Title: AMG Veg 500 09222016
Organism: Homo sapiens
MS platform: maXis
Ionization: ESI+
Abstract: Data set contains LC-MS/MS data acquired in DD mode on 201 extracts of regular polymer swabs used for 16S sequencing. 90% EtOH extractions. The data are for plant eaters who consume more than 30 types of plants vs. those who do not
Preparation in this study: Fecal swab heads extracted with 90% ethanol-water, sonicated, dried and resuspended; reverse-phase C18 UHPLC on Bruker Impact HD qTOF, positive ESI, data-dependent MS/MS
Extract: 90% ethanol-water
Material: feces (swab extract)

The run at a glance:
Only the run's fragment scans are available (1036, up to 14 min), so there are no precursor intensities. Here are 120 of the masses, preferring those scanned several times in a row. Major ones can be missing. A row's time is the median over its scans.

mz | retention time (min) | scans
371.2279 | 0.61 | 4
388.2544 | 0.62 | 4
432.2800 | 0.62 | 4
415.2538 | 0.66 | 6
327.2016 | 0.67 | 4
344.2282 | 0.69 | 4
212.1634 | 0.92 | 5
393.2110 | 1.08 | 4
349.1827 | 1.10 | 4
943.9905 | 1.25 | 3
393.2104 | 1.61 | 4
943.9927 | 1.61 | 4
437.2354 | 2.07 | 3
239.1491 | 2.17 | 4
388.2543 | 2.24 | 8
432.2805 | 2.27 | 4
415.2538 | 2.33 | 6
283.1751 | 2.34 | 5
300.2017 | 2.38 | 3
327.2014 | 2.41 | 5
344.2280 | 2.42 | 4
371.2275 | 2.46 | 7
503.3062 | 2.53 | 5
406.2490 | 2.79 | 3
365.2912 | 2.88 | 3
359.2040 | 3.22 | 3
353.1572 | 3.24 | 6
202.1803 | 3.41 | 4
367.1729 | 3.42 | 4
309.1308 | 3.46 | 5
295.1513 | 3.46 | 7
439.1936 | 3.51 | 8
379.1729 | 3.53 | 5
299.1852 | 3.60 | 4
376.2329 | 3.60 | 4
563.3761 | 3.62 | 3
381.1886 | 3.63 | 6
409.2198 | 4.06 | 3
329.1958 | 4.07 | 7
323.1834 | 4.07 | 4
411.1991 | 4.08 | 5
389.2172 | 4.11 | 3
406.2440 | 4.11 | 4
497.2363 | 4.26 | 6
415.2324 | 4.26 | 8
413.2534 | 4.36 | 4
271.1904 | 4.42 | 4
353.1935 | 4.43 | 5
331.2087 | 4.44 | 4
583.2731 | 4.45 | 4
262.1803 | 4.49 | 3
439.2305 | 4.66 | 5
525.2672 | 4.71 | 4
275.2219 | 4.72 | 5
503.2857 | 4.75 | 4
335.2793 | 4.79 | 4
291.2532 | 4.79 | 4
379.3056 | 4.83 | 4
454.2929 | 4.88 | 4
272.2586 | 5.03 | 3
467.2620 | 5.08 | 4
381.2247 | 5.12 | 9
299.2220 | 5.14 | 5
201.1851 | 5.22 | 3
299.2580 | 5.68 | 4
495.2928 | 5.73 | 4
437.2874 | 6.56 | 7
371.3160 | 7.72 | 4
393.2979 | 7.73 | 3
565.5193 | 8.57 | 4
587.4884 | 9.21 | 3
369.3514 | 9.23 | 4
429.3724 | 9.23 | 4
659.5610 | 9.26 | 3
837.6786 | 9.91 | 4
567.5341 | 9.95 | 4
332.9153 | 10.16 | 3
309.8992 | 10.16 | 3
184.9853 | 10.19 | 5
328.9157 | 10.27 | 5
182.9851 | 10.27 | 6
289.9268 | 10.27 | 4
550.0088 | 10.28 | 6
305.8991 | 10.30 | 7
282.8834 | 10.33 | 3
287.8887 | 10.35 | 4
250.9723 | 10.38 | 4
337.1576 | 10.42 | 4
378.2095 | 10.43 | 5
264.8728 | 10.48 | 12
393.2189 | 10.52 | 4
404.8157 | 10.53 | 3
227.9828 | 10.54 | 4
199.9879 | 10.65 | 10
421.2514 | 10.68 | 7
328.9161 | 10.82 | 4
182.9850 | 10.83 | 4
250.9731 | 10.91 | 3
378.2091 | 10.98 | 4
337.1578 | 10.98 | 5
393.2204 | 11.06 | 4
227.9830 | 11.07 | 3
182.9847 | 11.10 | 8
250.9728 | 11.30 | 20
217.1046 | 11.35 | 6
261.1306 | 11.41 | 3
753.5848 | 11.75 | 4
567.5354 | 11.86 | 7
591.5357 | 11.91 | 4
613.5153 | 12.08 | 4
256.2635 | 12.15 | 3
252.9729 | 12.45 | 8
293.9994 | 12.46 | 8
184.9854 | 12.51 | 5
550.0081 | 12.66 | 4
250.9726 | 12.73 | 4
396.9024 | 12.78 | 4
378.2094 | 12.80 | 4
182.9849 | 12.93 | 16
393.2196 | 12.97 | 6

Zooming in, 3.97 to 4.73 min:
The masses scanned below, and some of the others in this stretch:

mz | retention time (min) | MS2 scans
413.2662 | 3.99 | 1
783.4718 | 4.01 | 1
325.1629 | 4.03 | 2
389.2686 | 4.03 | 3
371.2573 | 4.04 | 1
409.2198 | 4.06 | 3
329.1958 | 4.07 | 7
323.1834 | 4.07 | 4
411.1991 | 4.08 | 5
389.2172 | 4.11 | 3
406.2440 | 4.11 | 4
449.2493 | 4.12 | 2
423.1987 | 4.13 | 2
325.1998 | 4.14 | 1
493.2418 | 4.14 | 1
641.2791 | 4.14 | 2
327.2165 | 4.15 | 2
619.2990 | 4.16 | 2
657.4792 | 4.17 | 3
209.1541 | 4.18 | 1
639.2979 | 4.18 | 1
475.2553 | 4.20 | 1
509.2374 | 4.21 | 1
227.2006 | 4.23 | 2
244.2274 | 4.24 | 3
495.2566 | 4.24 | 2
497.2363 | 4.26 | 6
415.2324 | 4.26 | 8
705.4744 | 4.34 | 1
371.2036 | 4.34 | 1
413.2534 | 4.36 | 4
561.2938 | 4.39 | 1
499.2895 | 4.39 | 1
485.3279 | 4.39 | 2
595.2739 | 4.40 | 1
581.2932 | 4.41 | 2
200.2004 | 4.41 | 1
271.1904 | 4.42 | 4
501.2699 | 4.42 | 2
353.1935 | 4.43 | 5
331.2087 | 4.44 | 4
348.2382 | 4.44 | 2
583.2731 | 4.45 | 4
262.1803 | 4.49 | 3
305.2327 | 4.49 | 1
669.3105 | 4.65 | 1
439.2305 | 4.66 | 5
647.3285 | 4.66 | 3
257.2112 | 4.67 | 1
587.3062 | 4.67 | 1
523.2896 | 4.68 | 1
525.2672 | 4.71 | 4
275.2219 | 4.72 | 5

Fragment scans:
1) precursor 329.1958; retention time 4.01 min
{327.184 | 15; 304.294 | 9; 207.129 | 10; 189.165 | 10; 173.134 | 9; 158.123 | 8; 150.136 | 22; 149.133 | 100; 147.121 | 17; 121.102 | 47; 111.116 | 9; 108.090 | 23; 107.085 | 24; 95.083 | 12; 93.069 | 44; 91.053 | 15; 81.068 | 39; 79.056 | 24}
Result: Tentative composition C17H29O6+.
Peak formulas, by exact mass:
  91.053 C7H7+
  93.069 C7H9+
  107.085 C8H11+
  111.116 C8H15+
  121.102 C9H13+
  149.133 C11H17+

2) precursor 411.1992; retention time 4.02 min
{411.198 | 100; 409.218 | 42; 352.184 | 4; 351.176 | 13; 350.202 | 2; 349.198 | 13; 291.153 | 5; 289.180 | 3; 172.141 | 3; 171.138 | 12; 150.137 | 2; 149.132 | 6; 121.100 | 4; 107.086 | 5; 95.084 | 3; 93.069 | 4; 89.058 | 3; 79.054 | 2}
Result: Likely formula C19H32O8 ([M+Na]+, ion C19H32NaO8+).

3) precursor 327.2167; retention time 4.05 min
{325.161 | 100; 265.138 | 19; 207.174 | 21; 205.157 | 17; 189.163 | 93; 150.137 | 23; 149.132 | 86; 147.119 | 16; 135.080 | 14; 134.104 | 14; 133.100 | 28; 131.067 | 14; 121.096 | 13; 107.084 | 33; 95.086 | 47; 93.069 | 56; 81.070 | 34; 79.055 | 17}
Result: Tentative composition C18H31O5+.
Peak formulas, by exact mass:
  81.070 C6H9+
  93.069 C7H9+
  95.086 C7H11+
  107.084 C8H11+
  133.100 C10H13+
  135.080 C9H11O+
  149.132 C11H17+
  189.163 C14H21+
  207.174 C14H23O+
Ranked candidates for C18H30O5 [M+H]+:
  CC(=O)OCC12C(CO)CCCC1C(C)(C)CCC2OC(C)=O 0.13
  none of these 0.87

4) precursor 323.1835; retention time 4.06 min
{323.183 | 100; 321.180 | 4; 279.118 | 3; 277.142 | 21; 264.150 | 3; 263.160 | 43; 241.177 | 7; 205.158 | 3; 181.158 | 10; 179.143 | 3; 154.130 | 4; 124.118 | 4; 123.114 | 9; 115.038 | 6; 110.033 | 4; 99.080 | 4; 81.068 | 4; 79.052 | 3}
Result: Mass differences fit C2H6O to 277.142. Fragments with one fitting formula: 99.080 C6H11O+. No formula scored well. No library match.

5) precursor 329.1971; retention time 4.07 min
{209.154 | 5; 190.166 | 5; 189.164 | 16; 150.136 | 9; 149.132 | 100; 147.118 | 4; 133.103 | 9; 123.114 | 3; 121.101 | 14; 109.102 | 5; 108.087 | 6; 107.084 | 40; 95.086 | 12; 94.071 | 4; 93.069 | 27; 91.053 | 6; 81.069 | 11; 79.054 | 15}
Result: Likely formula C17H28O6 ([M+H]+, ion C17H29O6+). This scan alone may not settle the call.
Peak formulas, by exact mass:
  79.054 C6H7+
  81.069 C6H9+
  93.069 C7H9+
  95.086 C7H11+
  107.084 C8H11+
  121.101 C9H13+
  149.132 C11H17+

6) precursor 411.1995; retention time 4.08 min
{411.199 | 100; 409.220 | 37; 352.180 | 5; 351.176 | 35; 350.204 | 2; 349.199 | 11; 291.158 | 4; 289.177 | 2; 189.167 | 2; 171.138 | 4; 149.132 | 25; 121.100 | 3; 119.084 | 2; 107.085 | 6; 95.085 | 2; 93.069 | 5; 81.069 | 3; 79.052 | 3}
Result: Likely formula C19H32O8 ([M+Na]+, ion C19H32NaO8+). Likely class: Carboxylic acids and derivatives.
Peak formulas, by exact mass:
  81.069 C6H9+
  93.069 C7H9+
  95.085 C7H11+
  107.085 C8H11+
  121.100 C9H13+
  149.132 C11H17+
  171.138 C10H19O2+
  289.177 C16H26NaO3+
  291.158 C17H23O4+
  351.176 C17H28NaO6+
  411.199 precursor

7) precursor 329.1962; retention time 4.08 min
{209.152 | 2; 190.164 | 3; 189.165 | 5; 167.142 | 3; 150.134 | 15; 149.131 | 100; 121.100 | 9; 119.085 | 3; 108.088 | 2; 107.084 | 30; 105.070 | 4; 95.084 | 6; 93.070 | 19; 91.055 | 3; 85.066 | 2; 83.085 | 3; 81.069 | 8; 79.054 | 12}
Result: Likely formula C17H28O6 ([M+H]+, ion C17H29O6+). Likely class: Carboxylic acids and derivatives.
Peak formulas, by exact mass:
  79.054 C6H7+
  81.069 C6H9+
  93.070 C7H9+
  95.084 C7H11+
  105.070 C8H9+
  107.084 C8H11+
  149.131 C11H17+

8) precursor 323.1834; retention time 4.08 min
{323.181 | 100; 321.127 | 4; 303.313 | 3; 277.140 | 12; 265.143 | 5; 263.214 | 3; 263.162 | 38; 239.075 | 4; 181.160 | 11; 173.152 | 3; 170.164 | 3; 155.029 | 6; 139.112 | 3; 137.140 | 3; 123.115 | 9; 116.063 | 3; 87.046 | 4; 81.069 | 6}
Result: Tentative composition C16H28NaO5+.
Peak formulas, by exact mass:
  81.069 C6H9+
  139.112 C9H15O+
  173.152 C10H21O2+
  263.162 C14H24NaO3+
  277.140 C14H22NaO4+
  323.181 precursor

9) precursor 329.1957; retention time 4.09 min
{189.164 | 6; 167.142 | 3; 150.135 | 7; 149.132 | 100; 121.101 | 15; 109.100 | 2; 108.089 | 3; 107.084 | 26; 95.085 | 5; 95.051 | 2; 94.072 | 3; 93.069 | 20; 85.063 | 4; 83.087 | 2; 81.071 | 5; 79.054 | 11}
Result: Likely formula C17H28O6 ([M+H]+, ion C17H29O6+). Likely class: Carboxylic acids and derivatives.
Peak formulas, by exact mass:
  79.054 C6H7+
  93.069 C7H9+
  95.085 C7H11+
  107.084 C8H11+
  121.101 C9H13+
  149.132 C11H17+
  189.164 C14H21+

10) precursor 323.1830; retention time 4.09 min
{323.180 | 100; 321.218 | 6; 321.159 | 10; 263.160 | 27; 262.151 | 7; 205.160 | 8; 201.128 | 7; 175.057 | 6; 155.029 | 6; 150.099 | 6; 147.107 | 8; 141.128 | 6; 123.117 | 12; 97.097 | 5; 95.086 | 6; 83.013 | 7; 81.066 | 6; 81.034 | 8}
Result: Tentative composition C16H28NaO5+.

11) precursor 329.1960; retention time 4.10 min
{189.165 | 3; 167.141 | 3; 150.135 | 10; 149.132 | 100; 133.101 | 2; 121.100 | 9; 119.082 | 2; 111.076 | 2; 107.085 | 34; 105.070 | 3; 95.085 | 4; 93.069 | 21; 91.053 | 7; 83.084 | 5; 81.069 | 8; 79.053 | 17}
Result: Likely formula C17H28O6 ([M+H]+, ion C17H29O6+). Likely class: Carboxylic acids and derivatives.
Peak formulas, by exact mass:
  81.069 C6H9+
  91.053 C7H7+
  93.069 C7H9+
  107.085 C8H11+
  121.100 C9H13+
  149.132 C11H17+

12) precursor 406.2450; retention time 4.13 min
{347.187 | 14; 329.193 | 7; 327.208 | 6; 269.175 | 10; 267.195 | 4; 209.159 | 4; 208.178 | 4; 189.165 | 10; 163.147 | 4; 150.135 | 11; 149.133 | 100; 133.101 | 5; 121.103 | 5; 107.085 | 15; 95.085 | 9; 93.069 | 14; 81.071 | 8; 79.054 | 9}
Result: Comes out with scan 2, and the two masses fit one molecule, C19H32O8, as [M+Na]+ there and [M+NH4]+ here. That would make the ion C19H36NO8+.

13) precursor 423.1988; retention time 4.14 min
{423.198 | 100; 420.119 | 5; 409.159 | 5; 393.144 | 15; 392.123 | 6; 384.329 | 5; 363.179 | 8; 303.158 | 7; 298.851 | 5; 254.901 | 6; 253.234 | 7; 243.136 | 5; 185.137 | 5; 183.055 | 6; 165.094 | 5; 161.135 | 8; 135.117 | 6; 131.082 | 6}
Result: Tentative composition C20H32NaO8+.

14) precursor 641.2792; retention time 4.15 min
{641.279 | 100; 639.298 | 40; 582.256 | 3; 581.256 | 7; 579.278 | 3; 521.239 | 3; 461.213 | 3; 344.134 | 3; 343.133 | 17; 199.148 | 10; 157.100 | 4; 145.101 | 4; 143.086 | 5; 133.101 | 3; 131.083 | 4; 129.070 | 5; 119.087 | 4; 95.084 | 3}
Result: Mass differences fit C2H4O2 to 581.256. Fragments with one fitting formula: 157.100 C12H13+, 145.101 C11H13+, 133.101 C10H13+, 129.070 C10H9+. No formula scored well. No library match.

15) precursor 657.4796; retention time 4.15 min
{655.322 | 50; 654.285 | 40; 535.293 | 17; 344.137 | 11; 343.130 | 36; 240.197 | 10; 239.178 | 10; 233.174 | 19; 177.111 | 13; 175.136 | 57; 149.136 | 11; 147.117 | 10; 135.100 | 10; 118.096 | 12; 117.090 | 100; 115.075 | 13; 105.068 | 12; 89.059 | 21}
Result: Tentative composition C33H69O12+. This scan alone may not settle the call.

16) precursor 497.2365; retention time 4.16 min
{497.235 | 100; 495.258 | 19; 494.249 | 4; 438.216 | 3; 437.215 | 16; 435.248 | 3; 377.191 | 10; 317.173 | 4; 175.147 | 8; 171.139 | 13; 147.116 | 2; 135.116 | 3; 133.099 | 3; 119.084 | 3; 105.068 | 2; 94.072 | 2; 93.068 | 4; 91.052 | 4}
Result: Tentative composition C23H38NaO10+. Another ion of the same compound would help confirm this.

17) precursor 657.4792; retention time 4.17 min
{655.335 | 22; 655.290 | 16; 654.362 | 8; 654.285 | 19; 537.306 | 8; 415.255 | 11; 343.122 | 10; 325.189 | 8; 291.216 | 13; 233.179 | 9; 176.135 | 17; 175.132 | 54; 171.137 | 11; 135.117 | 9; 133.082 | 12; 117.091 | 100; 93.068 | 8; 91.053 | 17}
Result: Likely PPG (11), CC(O)COC(C)COC(C)COC(C)COC(C)COC(C)COC(C)COC(C)COC(C)COC(C)COC(C)CO (C33H68O12, [M+H]+). Likely class: Organooxygen compounds.
Peak formulas, by exact mass:
  91.053 C7H7+
  117.091 C6H13O2+
  135.117 C10H15+
  171.137 C10H19O2+
  175.132 C9H19O3+
  291.216 C15H31O5+
  343.122 C12H23O11+
Ranked candidates for C33H68O12 [M+H]+:
  PPG (11), CC(O)COC(C)COC(C)COC(C)COC(C)COC(C)COC(C)COC(C)COC(C)COC(C)COC(C)CO 0.83
  none of these 0.17

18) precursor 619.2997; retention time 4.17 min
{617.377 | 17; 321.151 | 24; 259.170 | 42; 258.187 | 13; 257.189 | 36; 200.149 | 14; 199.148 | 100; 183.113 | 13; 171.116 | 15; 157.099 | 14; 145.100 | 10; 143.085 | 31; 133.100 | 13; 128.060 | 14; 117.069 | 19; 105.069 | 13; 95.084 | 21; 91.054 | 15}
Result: Fragments with one fitting formula: 171.116 C13H15+, 145.100 C11H13+, 143.085 C11H11+, 117.069 C9H9+, 105.069 C8H9+, 91.054 C7H7+. No formula scored well. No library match.

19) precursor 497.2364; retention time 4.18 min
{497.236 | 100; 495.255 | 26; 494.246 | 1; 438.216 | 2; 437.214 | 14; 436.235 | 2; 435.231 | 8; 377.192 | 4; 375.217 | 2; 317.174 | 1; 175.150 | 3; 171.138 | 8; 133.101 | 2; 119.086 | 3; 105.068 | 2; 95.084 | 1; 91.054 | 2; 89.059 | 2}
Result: Tentative composition C23H38NaO10+. Another ion of the same compound would help confirm this.

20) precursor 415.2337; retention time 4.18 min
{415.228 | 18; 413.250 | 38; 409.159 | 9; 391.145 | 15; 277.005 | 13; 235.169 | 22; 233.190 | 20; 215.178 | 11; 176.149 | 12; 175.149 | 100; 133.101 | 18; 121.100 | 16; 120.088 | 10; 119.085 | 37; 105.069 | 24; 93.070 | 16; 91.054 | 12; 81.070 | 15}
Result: Likely formula C21H34O8 ([M+H]+, ion C21H35O8+).
Peak formulas, by exact mass:
  81.070 C6H9+
  91.054 C7H7+
  93.070 C7H9+
  105.069 C8H9+
  119.085 C9H11+
  121.100 C9H13+
  133.101 C10H13+
  215.178 C16H23+
  233.190 C16H25O+
  235.169 C15H23O2+
  415.228 precursor
Ranked candidates for C21H34O8 [M+H]+:
  CC(=O)OC(C)C=CC1=C(C)CC(OC2OC(CO)C(O)C(O)C2O)CC1(C)C (in silico) 0.11
  none of these 0.89

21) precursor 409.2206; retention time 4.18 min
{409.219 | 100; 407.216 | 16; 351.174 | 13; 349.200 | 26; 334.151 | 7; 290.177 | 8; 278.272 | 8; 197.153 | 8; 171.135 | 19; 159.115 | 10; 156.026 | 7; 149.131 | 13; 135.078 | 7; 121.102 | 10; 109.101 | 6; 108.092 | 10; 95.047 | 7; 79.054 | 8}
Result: Tentative composition C20H34NaO7+. This scan alone may not settle the call.

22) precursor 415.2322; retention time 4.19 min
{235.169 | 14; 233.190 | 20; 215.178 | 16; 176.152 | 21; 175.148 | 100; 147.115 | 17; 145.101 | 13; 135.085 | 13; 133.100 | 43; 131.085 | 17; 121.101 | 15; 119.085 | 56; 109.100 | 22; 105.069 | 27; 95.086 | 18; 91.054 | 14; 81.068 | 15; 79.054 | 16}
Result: Likely formula C21H34O8 ([M+H]+, ion C21H35O8+).
Peak formulas, by exact mass:
  79.054 C6H7+
  91.054 C7H7+
  105.069 C8H9+
  109.100 C8H13+
  119.085 C9H11+
  121.101 C9H13+
  131.085 C10H11+
  133.100 C10H13+
  145.101 C11H13+
  147.115 C11H15+
  175.148 C13H19+
  215.178 C16H23+
  233.190 C16H25O+
  235.169 C15H23O2+
Ranked candidates for C21H34O8 [M+H]+:
  CC(=O)OC(C)C=CC1=C(C)CC(OC2OC(CO)C(O)C(O)C2O)CC1(C)C (in silico) 0.11
  none of these 0.89

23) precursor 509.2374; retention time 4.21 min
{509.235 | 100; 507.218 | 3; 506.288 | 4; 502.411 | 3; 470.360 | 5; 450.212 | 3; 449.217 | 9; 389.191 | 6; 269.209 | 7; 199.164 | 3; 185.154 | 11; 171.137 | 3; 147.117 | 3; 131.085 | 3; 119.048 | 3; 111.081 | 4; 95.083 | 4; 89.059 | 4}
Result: Fragments with one fitting formula: 131.085 C10H11+. No formula scored well. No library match.

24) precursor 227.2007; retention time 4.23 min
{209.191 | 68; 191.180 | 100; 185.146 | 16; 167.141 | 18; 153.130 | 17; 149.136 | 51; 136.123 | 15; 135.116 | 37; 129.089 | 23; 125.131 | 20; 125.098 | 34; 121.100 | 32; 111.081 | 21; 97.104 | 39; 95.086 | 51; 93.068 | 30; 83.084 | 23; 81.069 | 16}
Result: Ion formula C14H27O2+; adduct and structure open. This scan alone may not settle the call.

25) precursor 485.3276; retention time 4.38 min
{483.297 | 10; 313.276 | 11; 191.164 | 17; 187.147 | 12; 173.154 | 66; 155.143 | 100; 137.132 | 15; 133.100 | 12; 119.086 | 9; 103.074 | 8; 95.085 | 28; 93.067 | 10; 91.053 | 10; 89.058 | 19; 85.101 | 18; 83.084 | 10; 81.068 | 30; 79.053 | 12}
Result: Fragments with one fitting formula: 155.143 C10H19O+, 137.132 C10H17+, 95.085 C7H11+, 85.101 C6H13+, 79.053 C6H7+. No formula scored well. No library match.

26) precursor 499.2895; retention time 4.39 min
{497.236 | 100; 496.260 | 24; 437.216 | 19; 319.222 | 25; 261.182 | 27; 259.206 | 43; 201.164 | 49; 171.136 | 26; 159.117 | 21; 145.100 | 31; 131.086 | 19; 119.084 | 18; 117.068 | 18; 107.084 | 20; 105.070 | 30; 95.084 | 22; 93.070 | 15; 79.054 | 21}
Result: Tentative composition C26H43O9+.

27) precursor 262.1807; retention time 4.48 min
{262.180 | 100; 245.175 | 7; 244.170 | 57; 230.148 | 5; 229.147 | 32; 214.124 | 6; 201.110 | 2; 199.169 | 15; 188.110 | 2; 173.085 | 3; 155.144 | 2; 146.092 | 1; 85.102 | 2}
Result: Ion formula C16H24NO2+; adduct and structure open. This scan alone may not settle the call.

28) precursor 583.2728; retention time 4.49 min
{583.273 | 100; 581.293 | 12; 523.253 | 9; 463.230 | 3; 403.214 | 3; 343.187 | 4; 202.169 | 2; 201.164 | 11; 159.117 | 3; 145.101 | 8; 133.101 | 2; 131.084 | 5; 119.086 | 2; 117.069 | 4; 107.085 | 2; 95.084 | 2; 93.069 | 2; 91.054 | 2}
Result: Fragments with one fitting formula: 159.117 C12H15+, 133.101 C10H13+, 119.086 C9H11+, 117.069 C9H9+, 107.085 C8H11+, 93.069 C7H9+, 91.054 C7H7+. No formula scored well. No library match.

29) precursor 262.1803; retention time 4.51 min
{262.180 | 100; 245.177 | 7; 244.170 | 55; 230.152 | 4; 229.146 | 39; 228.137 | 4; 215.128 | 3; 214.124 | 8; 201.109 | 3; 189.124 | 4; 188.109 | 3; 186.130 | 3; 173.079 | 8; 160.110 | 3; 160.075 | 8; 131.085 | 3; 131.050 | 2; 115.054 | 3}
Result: Likely formula C16H23NO2 ([M+H]+, ion C16H24NO2+).

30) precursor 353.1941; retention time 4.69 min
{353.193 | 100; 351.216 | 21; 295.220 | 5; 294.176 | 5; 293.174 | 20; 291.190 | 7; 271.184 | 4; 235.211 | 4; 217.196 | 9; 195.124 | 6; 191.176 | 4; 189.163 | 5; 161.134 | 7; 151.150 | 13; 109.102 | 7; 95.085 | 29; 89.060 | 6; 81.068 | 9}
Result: Fragments with one fitting formula: 95.085 C7H11+. No formula scored well. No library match.

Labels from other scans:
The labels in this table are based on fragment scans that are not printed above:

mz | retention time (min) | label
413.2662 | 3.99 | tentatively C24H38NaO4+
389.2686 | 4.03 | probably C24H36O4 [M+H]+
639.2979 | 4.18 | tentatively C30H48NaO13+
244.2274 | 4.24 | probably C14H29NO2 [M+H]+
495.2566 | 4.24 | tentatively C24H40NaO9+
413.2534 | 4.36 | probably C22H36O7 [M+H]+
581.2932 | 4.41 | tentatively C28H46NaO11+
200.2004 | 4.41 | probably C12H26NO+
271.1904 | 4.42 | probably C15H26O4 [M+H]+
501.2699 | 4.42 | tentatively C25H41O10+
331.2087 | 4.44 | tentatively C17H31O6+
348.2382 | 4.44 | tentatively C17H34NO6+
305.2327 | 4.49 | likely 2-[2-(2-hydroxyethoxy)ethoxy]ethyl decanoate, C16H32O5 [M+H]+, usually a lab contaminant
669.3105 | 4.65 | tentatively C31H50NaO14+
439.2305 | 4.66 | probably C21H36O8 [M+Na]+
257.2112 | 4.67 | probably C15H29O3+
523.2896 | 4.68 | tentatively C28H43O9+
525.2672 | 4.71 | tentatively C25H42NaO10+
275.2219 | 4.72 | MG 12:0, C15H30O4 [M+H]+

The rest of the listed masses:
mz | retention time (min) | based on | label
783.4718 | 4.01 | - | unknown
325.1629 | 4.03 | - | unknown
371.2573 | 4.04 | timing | probably [M+H-H2O]+ of the molecule that gives 389.2686 (C24H36O4)
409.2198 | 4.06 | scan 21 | tentatively C20H34NaO7+
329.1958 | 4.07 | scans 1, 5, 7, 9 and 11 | probably C17H28O6 [M+H]+
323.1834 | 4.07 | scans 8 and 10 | tentatively C16H28NaO5+
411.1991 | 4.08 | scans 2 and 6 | probably C19H32O8 [M+Na]+
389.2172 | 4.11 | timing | probably [M+H]+ of the molecule that gives 411.1991 (C19H32O8)
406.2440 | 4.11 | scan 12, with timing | probably [M+NH4]+ of the molecule that gives 411.1991 (C19H32O8)
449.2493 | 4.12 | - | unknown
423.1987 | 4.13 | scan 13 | tentatively C20H32NaO8+
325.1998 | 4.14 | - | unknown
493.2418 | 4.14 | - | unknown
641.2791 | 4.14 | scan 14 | unknown
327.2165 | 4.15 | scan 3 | tentatively C18H31O5+
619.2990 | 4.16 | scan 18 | unknown
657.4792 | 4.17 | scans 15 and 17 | likely PPG (11), C33H68O12 [M+H]+, usually a lab contaminant
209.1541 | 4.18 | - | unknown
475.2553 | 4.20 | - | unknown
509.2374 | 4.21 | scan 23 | unknown
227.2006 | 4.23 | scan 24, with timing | probably [M+H-NH3]+ of the molecule that gives 244.2274 (C14H29NO2)
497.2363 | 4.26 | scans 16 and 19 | tentatively C23H38NaO10+
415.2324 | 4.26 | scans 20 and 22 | probably C21H34O8 [M+H]+
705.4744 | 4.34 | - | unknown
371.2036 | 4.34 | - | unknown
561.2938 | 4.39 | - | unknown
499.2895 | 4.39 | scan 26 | tentatively C26H43O9+
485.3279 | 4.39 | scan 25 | unknown
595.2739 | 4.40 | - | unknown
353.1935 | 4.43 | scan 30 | unknown
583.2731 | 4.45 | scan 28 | unknown
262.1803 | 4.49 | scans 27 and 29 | probably C16H23NO2 [M+H]+
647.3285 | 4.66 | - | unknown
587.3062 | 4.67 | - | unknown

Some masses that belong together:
- At 4.03 min, 2 masses probably come from one molecule, C24H36O4: 389.2686 [M+H]+ and 371.2573 [M+H-H2O]+.
- At 4.08 min, 3 masses probably come from one molecule, C19H32O8: 411.1991 [M+Na]+, 389.2172 [M+H]+ and 406.2440 [M+NH4]+.
- At 4.24 min, 2 masses probably come from one molecule, C14H29NO2: 244.2274 [M+H]+ and 227.2006 [M+H-NH3]+.